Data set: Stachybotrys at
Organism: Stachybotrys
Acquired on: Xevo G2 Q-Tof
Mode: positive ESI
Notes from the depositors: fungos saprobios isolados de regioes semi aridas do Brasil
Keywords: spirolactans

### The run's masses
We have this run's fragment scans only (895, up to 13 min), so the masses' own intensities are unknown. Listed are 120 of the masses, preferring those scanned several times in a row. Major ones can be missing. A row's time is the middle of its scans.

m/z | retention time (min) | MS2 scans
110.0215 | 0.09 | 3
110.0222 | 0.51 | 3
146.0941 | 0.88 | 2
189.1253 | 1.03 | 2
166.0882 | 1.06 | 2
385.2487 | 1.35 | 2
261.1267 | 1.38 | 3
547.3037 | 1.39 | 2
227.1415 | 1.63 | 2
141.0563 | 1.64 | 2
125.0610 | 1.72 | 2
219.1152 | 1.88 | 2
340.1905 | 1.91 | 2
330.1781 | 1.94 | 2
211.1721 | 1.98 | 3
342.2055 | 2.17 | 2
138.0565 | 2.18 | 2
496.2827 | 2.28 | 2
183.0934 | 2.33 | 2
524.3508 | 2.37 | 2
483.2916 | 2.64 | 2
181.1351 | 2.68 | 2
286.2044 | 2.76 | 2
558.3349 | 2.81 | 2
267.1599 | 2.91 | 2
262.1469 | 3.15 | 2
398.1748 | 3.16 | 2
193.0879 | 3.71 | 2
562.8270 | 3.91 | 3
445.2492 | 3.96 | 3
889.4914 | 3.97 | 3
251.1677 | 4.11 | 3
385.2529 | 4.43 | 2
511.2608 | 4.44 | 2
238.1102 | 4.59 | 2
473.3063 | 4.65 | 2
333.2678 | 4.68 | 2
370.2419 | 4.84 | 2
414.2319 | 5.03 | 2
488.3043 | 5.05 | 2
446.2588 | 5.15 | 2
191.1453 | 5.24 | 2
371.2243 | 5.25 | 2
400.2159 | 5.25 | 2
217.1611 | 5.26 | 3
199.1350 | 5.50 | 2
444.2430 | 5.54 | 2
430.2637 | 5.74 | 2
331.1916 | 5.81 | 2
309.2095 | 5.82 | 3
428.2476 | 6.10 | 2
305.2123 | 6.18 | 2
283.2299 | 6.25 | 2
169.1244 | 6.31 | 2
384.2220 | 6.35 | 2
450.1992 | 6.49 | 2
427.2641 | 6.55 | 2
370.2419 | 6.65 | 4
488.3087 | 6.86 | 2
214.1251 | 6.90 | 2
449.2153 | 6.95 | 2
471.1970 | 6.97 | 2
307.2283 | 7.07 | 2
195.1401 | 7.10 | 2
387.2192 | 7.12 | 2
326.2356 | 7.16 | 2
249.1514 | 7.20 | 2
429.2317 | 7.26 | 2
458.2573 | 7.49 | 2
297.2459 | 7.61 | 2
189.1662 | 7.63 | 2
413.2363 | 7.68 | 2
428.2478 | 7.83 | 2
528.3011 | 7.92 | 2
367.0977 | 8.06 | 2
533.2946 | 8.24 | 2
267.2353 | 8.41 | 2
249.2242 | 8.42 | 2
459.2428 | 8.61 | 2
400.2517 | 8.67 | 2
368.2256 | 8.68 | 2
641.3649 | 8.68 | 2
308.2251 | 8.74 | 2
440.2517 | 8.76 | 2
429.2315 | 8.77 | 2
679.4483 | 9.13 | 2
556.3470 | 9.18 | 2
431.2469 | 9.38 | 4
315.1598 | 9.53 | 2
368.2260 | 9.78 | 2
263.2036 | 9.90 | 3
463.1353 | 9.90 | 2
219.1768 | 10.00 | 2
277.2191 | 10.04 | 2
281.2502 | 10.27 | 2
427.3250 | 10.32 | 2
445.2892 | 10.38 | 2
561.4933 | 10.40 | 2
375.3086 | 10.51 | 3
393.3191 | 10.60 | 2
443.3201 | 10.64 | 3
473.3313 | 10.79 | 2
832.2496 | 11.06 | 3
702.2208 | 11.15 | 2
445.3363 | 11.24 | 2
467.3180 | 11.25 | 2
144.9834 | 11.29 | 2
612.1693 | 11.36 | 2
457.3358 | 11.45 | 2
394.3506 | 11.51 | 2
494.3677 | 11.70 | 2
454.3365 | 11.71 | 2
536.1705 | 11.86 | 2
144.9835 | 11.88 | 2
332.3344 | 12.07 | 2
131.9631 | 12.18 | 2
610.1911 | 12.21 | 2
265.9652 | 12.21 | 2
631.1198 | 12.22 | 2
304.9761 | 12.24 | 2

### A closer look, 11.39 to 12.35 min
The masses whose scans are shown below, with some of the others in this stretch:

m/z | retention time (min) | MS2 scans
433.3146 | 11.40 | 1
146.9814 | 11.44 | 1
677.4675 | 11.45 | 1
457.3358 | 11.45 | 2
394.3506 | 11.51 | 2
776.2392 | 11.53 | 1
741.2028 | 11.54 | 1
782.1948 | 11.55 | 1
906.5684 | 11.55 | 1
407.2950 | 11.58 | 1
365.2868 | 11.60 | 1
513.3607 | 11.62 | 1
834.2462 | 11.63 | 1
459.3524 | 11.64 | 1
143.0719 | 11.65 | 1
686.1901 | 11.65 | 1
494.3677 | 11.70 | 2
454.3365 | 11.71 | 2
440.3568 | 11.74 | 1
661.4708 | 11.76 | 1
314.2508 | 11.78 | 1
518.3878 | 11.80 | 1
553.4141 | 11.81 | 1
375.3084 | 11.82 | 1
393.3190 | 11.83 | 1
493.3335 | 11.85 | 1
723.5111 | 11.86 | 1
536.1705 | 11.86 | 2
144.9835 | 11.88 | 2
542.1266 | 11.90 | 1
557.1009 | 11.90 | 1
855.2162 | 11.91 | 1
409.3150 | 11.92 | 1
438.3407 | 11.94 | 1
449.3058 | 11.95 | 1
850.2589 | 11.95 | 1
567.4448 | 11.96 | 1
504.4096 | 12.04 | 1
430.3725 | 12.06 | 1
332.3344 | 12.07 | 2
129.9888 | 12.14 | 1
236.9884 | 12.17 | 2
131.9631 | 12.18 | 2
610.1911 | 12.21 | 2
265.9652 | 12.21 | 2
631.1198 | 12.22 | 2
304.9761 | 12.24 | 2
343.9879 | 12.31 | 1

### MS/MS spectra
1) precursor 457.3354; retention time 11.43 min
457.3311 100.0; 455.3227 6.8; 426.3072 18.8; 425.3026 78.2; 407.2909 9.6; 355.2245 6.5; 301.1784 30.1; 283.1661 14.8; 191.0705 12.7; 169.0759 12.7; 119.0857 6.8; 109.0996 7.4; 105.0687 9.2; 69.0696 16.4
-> Ion C29H45O4+, likely [M+H]+ of C29H44O4; structure open.
Peak formulas, by exact mass:
m/z 69.0696 C5H9+
m/z 105.0687 C8H9+
m/z 119.0857 C9H11+
m/z 191.0705 C11H11O3+
m/z 301.1784 C19H25O3+
m/z 355.2245 C23H31O3+
m/z 407.2909 C28H39O2+
m/z 425.3026 C28H41O3+
m/z 457.3311 C29H45O4+ (precursor)
Structure candidates for C29H44O4 [M+H]+, most likely first:
0.08 Calvatianone, COC(=O)CC12OC3=CC(=O)CCC3(C)C1CCC1(C)C(C(C)C=CC(C)C(C)C)CCC12
0.07 CCC(C=CC(C)C1CCC2C3CC=C4C(=O)C(O)(C(=O)OC)CC4C3CCC12C)C(C)C
0.85 none of these

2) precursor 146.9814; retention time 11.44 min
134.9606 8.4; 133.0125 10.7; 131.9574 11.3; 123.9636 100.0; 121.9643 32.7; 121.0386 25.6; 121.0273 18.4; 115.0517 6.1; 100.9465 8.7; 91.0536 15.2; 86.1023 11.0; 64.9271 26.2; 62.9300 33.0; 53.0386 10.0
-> No annotation.

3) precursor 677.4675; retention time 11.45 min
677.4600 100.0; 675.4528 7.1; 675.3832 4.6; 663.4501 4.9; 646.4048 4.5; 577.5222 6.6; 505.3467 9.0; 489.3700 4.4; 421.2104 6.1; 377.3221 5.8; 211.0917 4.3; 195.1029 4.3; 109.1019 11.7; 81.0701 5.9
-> Ion formula C37H66NaO9+; adduct and structure open. This scan alone may not settle the call.

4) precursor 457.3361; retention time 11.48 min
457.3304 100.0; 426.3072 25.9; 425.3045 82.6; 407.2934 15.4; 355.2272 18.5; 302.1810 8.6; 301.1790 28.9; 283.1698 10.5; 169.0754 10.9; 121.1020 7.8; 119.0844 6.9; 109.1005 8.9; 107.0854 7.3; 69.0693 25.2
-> Ion C29H45O4+, likely [M+H]+ of C29H44O4; structure open.
Peak formulas, by exact mass:
m/z 69.0693 C5H9+
m/z 107.0854 C8H11+
m/z 109.1005 C8H13+
m/z 119.0844 C9H11+
m/z 121.1020 C9H13+
m/z 283.1698 C19H23O2+
m/z 301.1790 C19H25O3+
m/z 355.2272 C23H31O3+
m/z 407.2934 C28H39O2+
m/z 425.3045 C28H41O3+
m/z 457.3304 C29H45O4+ (precursor)
Structure candidates for C29H44O4 [M+H]+, most likely first:
0.08 Calvatianone, COC(=O)CC12OC3=CC(=O)CCC3(C)C1CCC1(C)C(C(C)C=CC(C)C(C)C)CCC12
0.07 CCC(C=CC(C)C1CCC2C3CC=C4C(=O)C(O)(C(=O)OC)CC4C3CCC12C)C(C)C
0.85 none of these

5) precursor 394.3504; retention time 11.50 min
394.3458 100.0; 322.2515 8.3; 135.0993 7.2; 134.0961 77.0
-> Tentatively DODPA, CC(C)(C)CC(C)(C)c1ccc(Nc2ccc(C(C)(C)CC(C)(C)C)cc2)cc1 (C28H43N, [M+H]+).
Peak formulas, by exact mass:
m/z 134.0961 C9H12N+
m/z 322.2515 C23H32N+
m/z 394.3458 C28H44N+ (precursor)
Structure candidates for C28H43N [M+H]+, most likely first:
0.70 DODPA, CC(C)(C)CC(C)(C)c1ccc(Nc2ccc(C(C)(C)CC(C)(C)C)cc2)cc1
0.12 CCCCCC(C)(C)c1ccc(Nc2ccc(C(C)(C)CCCCC)cc2)cc1
0.04 CCC(C)(C)C(C)(C)c1ccc(Nc2ccc(C(C)(C)C(C)(C)CC)cc2)cc1
0.14 none of these

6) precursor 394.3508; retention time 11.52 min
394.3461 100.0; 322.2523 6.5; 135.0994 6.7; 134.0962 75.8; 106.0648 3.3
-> Tentatively DODPA, CC(C)(C)CC(C)(C)c1ccc(Nc2ccc(C(C)(C)CC(C)(C)C)cc2)cc1 (C28H43N, [M+H]+). Class: Benzene and substituted derivatives.
Peak formulas, by exact mass:
m/z 106.0648 C7H8N+
m/z 134.0962 C9H12N+
m/z 322.2523 C23H32N+
m/z 394.3461 C28H44N+ (precursor)
Structure candidates for C28H43N [M+H]+, most likely first:
0.70 DODPA, CC(C)(C)CC(C)(C)c1ccc(Nc2ccc(C(C)(C)CC(C)(C)C)cc2)cc1
0.12 CCCCCC(C)(C)c1ccc(Nc2ccc(C(C)(C)CCCCC)cc2)cc1
0.04 CCC(C)(C)C(C)(C)c1ccc(Nc2ccc(C(C)(C)C(C)(C)CC)cc2)cc1
0.14 none of these

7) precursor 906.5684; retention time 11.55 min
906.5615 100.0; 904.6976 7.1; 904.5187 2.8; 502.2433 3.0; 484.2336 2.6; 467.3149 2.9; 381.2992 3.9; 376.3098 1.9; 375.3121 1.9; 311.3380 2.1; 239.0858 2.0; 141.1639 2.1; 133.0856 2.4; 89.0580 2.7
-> By mass alone: 141.1639 C10H21+.

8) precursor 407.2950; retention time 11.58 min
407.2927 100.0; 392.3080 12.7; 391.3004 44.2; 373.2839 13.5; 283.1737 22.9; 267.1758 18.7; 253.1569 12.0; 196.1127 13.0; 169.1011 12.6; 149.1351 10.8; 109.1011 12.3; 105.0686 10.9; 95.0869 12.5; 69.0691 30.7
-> By mass alone: 169.1011 C13H13+, 109.1011 C8H13+, 69.0691 C5H9+.

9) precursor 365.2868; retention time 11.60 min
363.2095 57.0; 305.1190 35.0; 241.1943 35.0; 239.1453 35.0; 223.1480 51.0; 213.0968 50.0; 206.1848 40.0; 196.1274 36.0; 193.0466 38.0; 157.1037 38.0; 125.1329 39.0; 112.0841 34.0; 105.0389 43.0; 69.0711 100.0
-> By mass alone: 125.1329 C9H17+.

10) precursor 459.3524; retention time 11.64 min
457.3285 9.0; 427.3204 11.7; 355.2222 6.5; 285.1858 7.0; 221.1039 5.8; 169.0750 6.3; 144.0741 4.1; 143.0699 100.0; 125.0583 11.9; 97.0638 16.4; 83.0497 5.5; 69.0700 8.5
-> Best ion formula, uncertain: C29H47O4+.
Peak formulas, by exact mass:
m/z 69.0700 C5H9+
m/z 83.0497 C5H7O+
m/z 97.0638 C6H9O+
m/z 125.0583 C7H9O2+
m/z 143.0699 C7H11O3+
m/z 285.1858 C19H25O2+
m/z 427.3204 C28H43O3+

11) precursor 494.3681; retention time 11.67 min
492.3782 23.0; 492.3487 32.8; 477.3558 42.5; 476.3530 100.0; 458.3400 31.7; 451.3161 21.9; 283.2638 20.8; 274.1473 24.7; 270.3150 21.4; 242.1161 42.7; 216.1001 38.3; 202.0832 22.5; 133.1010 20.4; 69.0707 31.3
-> Losses from the precursor: H2O to 476.3530, 2 H2O to 458.3400. By mass alone: 133.1010 C10H13+, 69.0707 C5H9+.

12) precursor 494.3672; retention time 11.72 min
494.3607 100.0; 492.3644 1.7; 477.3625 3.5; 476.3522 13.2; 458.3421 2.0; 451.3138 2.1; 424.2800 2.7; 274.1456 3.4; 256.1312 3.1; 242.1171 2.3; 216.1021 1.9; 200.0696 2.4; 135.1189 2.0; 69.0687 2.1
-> Losses from the precursor: H2O to 476.3522, 2 H2O to 458.3421. By mass alone: 69.0687 C5H9+.

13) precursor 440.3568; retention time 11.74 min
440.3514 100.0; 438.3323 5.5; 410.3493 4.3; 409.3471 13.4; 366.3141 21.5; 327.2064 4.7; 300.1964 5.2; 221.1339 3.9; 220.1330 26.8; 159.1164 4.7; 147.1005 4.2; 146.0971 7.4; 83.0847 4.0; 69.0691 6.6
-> Tentative formulas, best first: C29H46NO2+, score 0.76. If C29H46NO2+: fragments: 366.3141 C26H40N+, 300.1964 C19H26NO2+, 220.1330 C13H18NO2+, 159.1164 C12H15+, 146.0971 C10H12N+, 83.0847 C6H11+, 69.0691 C5H9+.

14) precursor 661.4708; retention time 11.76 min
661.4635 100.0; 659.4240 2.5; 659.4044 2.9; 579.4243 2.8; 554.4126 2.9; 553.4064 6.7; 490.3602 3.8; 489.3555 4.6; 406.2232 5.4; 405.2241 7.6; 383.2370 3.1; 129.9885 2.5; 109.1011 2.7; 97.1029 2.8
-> Best ion formula, uncertain: C37H66NaO8+. This scan alone may not settle the call.
Peak formulas, by exact mass:
m/z 109.1011 C8H13+
m/z 129.9885 C4H2O5+•
m/z 383.2370 C19H36NaO6+
m/z 405.2241 C21H34NaO6+
m/z 661.4635 C37H66NaO8+ (precursor)

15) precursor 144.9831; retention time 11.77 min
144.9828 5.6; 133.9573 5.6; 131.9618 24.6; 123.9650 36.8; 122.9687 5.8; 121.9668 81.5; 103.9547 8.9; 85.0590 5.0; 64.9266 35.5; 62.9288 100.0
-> Likely inorganic or metal-containing ion.

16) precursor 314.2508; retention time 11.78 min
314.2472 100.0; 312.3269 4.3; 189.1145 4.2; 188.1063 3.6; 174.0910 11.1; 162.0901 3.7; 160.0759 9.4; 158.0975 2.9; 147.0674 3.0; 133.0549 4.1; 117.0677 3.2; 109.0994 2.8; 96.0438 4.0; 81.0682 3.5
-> Best ion formula, uncertain: C21H32NO+.
Peak formulas, by exact mass:
m/z 96.0438 C5H6NO+
m/z 147.0674 C9H9NO+•
m/z 160.0759 C10H10NO+
m/z 162.0901 C10H12NO+
m/z 174.0910 C11H12NO+
m/z 188.1063 C12H14NO+
m/z 189.1145 C12H15NO+•
m/z 314.2472 C21H32NO+ (precursor)

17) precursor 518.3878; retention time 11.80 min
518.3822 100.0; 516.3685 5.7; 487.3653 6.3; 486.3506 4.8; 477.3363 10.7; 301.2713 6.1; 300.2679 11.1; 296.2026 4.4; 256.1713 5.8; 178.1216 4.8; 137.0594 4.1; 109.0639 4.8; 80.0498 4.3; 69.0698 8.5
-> By mass alone: 80.0498 C5H6N+, 69.0698 C5H9+.

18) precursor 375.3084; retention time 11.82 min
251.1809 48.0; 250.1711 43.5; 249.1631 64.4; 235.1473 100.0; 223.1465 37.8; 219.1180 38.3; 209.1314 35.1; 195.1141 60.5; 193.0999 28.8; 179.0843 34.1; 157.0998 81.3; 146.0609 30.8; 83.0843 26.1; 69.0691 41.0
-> Best ion formula, uncertain: C28H39+. This scan alone may not settle the call.
Peak formulas, by exact mass:
m/z 69.0691 C5H9+
m/z 83.0843 C6H11+
m/z 157.0998 C12H13+
m/z 179.0843 C14H11+
m/z 193.0999 C15H13+
m/z 209.1314 C16H17+
m/z 223.1465 C17H19+
m/z 235.1473 C18H19+
m/z 249.1631 C19H21+
m/z 250.1711 C19H22+•

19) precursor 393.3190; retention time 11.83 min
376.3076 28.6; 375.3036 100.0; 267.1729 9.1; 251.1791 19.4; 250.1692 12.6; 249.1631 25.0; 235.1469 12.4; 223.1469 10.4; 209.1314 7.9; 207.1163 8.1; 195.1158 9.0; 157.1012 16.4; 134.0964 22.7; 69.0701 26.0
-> Ion C28H41O+, likely [M+H]+ of C28H40O; structure open.
Peak formulas, by exact mass:
m/z 69.0701 C5H9+
m/z 157.1012 C12H13+
m/z 195.1158 C15H15+
m/z 207.1163 C16H15+
m/z 209.1314 C16H17+
m/z 223.1469 C17H19+
m/z 235.1469 C18H19+
m/z 249.1631 C19H21+
m/z 251.1791 C19H23+
m/z 267.1729 C19H23O+
m/z 375.3036 C28H39+

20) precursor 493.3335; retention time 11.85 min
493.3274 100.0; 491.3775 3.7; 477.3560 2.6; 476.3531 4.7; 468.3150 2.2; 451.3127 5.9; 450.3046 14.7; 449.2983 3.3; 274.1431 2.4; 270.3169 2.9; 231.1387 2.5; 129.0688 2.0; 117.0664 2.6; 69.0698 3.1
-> By mass alone: 69.0698 C5H9+.

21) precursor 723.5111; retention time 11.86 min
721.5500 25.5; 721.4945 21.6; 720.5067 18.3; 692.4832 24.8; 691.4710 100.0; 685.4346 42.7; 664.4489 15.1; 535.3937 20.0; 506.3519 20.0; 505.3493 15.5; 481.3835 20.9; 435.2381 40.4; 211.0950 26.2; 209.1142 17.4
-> Best ion formula, uncertain: C39H72NaO10+. This scan alone may not settle the call.
Peak formulas, by exact mass:
m/z 209.1142 C10H18NaO3+
m/z 481.3835 C27H54NaO5+
m/z 505.3493 C28H50NaO6+
m/z 535.3937 C30H56NaO6+
m/z 664.4489 C36H65NaO9+•
m/z 691.4710 C38H68NaO9+
m/z 692.4832 C38H69NaO9+•

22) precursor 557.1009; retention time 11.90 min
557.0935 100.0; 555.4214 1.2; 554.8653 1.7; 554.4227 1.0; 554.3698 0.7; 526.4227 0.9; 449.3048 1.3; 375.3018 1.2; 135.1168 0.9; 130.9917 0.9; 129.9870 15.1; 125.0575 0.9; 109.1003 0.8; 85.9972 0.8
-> By mass alone: 135.1168 C10H15+, 109.1003 C8H13+.

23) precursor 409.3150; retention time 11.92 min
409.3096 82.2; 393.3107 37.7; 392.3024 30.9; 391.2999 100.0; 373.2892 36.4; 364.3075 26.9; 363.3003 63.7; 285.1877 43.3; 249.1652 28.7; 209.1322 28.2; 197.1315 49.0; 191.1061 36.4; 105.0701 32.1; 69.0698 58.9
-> Losses from the precursor: H2O to 391.2999, 2 H2O to 373.2892. By mass alone: 105.0701 C8H9+, 69.0698 C5H9+.

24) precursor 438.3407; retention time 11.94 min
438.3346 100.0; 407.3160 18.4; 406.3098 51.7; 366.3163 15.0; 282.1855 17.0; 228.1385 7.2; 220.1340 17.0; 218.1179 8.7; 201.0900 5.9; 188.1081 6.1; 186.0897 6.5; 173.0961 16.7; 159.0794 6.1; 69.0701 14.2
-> Best ion formula, uncertain: C29H44NO2+.
Peak formulas, by exact mass:
m/z 69.0701 C5H9+
m/z 159.0794 C11H11O+
m/z 173.0961 C12H13O+
m/z 186.0897 C12H12NO+
m/z 201.0900 C13H13O2+
m/z 218.1179 C13H16NO2+
m/z 220.1340 C13H18NO2+
m/z 228.1385 C15H18NO+
m/z 282.1855 C19H24NO+
m/z 366.3163 C26H40N+
m/z 406.3098 C28H40NO+
m/z 438.3346 C29H44NO2+ (precursor)

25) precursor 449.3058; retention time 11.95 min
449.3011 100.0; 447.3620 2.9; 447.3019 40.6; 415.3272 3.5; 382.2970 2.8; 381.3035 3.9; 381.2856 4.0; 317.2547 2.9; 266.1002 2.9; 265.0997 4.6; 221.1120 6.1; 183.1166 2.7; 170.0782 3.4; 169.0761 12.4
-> Not annotated.

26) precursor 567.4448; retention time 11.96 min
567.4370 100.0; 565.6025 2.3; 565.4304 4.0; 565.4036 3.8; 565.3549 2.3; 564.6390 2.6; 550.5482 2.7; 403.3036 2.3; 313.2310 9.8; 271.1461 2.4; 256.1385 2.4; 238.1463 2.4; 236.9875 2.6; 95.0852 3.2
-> By mass alone: 95.0852 C7H11+.

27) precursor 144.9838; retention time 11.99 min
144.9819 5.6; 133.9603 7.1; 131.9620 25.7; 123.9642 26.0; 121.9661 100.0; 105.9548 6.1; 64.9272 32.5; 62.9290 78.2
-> Likely inorganic or metal-containing ion.

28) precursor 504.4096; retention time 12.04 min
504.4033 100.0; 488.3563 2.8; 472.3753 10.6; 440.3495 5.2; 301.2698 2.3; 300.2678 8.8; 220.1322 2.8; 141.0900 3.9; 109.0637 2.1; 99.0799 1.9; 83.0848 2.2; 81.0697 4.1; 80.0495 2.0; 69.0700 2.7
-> Tentative formulas, best first: C31H54NO4+, score 0.79. If C31H54NO4+: fragments: 472.3753 C30H50NO3+, 440.3495 C29H46NO2+, 300.2678 C21H34N+, 220.1322 C13H18NO2+, 141.0900 C8H13O2+, 109.0637 C7H9O+, 99.0799 C6H11O+, 83.0848 C6H11+, 81.0697 C6H9+, 80.0495 C5H6N+, 69.0700 C5H9+.

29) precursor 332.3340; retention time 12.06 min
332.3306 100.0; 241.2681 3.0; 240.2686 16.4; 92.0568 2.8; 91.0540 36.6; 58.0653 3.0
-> [M]+ of C23H42N: Benzyl-dimethyl-tetradecylammonium, CCCCCCCCCCCCCC[N+](C)(C)Cc1ccccc1, or an isomer much like it.
Peak formulas, by exact mass:
m/z 58.0653 C3H8N+
m/z 91.0540 C7H7+
m/z 240.2686 C16H34N+
m/z 332.3306 C23H42N+ (precursor)

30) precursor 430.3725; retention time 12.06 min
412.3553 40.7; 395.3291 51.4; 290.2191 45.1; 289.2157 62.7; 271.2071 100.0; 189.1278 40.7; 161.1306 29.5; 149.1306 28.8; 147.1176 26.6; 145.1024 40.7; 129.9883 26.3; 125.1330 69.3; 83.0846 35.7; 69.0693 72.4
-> Ion formula C28H48NO2+; adduct and structure open.
Peak formulas, by exact mass:
m/z 69.0693 C5H9+
m/z 83.0846 C6H11+
m/z 125.1330 C9H17+
m/z 147.1176 C11H15+
m/z 189.1278 C13H17O+
m/z 289.2157 C19H29O2+
m/z 395.3291 C28H43O+
m/z 412.3553 C28H46NO+

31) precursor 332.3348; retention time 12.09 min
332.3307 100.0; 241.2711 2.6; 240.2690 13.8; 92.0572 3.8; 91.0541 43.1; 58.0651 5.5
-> [M]+ of C23H42N: Benzyl-dimethyl-tetradecylammonium, CCCCCCCCCCCCCC[N+](C)(C)Cc1ccccc1, or an isomer much like it. Class: Benzene and substituted derivatives.
Peak formulas, by exact mass:
m/z 58.0651 C3H8N+
m/z 91.0541 C7H7+
m/z 240.2690 C16H34N+
m/z 332.3307 C23H42N+ (precursor)

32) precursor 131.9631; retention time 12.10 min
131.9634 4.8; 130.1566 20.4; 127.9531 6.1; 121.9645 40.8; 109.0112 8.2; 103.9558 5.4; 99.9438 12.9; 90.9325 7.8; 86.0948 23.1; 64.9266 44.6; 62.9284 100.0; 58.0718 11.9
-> Likely inorganic or metal-containing ion.

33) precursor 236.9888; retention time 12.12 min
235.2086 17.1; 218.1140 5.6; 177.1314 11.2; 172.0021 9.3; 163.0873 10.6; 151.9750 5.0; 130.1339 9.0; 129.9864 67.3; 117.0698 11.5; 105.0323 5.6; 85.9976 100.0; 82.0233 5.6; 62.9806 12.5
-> Likely inorganic or metal-containing ion. This scan alone may not settle the call.

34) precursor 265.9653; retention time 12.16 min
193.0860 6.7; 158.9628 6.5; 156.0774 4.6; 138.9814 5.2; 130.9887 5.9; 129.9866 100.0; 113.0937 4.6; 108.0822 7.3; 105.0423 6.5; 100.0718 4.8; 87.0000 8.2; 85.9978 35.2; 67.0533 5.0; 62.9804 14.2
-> Likely inorganic or metal-containing ion.

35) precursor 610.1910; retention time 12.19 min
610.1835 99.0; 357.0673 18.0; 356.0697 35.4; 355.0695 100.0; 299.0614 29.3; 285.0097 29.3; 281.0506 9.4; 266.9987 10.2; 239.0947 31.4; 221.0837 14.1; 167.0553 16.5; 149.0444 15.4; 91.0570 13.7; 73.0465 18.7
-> Likely siloxane background ion.

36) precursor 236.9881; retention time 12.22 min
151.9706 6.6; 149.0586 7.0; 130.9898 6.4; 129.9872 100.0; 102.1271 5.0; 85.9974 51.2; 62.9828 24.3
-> Likely inorganic or metal-containing ion.

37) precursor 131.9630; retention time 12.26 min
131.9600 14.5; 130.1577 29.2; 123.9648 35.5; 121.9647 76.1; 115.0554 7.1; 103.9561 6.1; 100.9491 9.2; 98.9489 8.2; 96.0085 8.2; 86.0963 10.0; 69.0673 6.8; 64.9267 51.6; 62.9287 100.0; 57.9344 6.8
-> Likely inorganic or metal-containing ion.

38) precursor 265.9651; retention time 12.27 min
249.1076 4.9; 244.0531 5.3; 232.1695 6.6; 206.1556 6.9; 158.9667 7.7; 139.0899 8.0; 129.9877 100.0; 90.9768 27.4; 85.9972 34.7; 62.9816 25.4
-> Likely inorganic or metal-containing ion.

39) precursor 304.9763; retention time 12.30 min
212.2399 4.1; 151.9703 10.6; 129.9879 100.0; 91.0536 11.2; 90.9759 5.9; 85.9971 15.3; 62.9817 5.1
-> Likely inorganic or metal-containing ion.

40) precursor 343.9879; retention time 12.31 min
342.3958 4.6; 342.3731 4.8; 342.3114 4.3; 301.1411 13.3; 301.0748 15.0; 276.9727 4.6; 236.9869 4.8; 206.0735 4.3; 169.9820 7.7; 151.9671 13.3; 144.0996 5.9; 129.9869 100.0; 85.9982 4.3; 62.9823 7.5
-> Likely inorganic or metal-containing ion.

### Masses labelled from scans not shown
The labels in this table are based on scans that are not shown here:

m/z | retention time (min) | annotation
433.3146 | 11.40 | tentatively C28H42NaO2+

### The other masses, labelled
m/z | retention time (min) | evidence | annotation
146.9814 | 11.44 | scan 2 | unknown
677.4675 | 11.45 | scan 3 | probably C37H66NaO9+
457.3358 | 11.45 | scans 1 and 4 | probably C29H44O4 [M+H]+
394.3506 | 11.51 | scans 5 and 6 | tentatively DODPA, C28H43N [M+H]+, usually a lab contaminant
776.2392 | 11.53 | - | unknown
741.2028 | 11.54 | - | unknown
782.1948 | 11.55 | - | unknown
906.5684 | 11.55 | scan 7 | unknown
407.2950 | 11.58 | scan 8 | unknown
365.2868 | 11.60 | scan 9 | unknown
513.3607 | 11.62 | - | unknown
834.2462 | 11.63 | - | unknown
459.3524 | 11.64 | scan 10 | tentatively C29H47O4+
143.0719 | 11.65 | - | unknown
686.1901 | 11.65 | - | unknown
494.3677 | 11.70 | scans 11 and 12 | unknown
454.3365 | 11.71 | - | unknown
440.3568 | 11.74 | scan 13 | unknown
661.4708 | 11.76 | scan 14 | tentatively C37H66NaO8+
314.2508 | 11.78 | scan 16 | tentatively C21H32NO+
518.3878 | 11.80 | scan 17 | unknown
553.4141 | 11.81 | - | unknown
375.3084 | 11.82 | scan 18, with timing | probably [M+H-H2O]+ of the molecule that gives 393.3190 (C28H40O)
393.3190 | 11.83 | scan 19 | probably C28H40O [M+H]+
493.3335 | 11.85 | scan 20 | unknown
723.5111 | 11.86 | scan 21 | tentatively C39H72NaO10+
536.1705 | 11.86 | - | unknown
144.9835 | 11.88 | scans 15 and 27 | probably an inorganic or metal-containing ion
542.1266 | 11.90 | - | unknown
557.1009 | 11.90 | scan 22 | unknown
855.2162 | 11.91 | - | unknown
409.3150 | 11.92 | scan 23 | unknown
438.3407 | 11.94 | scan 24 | tentatively C29H44NO2+
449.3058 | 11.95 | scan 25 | unknown
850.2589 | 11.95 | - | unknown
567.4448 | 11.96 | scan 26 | unknown
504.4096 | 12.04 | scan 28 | unknown
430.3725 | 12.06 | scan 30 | C28H48NO2+
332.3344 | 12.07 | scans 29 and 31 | Benzyl-dimethyl-tetradecylammonium or an isomer, C23H42N [M]+, usually a lab contaminant
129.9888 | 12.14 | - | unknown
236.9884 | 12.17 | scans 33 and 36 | probably an inorganic or metal-containing ion
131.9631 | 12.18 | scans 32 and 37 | probably an inorganic or metal-containing ion
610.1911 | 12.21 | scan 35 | probably a siloxane background ion
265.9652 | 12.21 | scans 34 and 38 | probably an inorganic or metal-containing ion
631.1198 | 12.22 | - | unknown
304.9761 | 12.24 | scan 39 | probably an inorganic or metal-containing ion
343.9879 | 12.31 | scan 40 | probably an inorganic or metal-containing ion

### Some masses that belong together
- At 11.83 min, 2 masses probably come from one molecule, C28H40O: 393.3190 [M+H]+ and 375.3084 [M+H-H2O]+.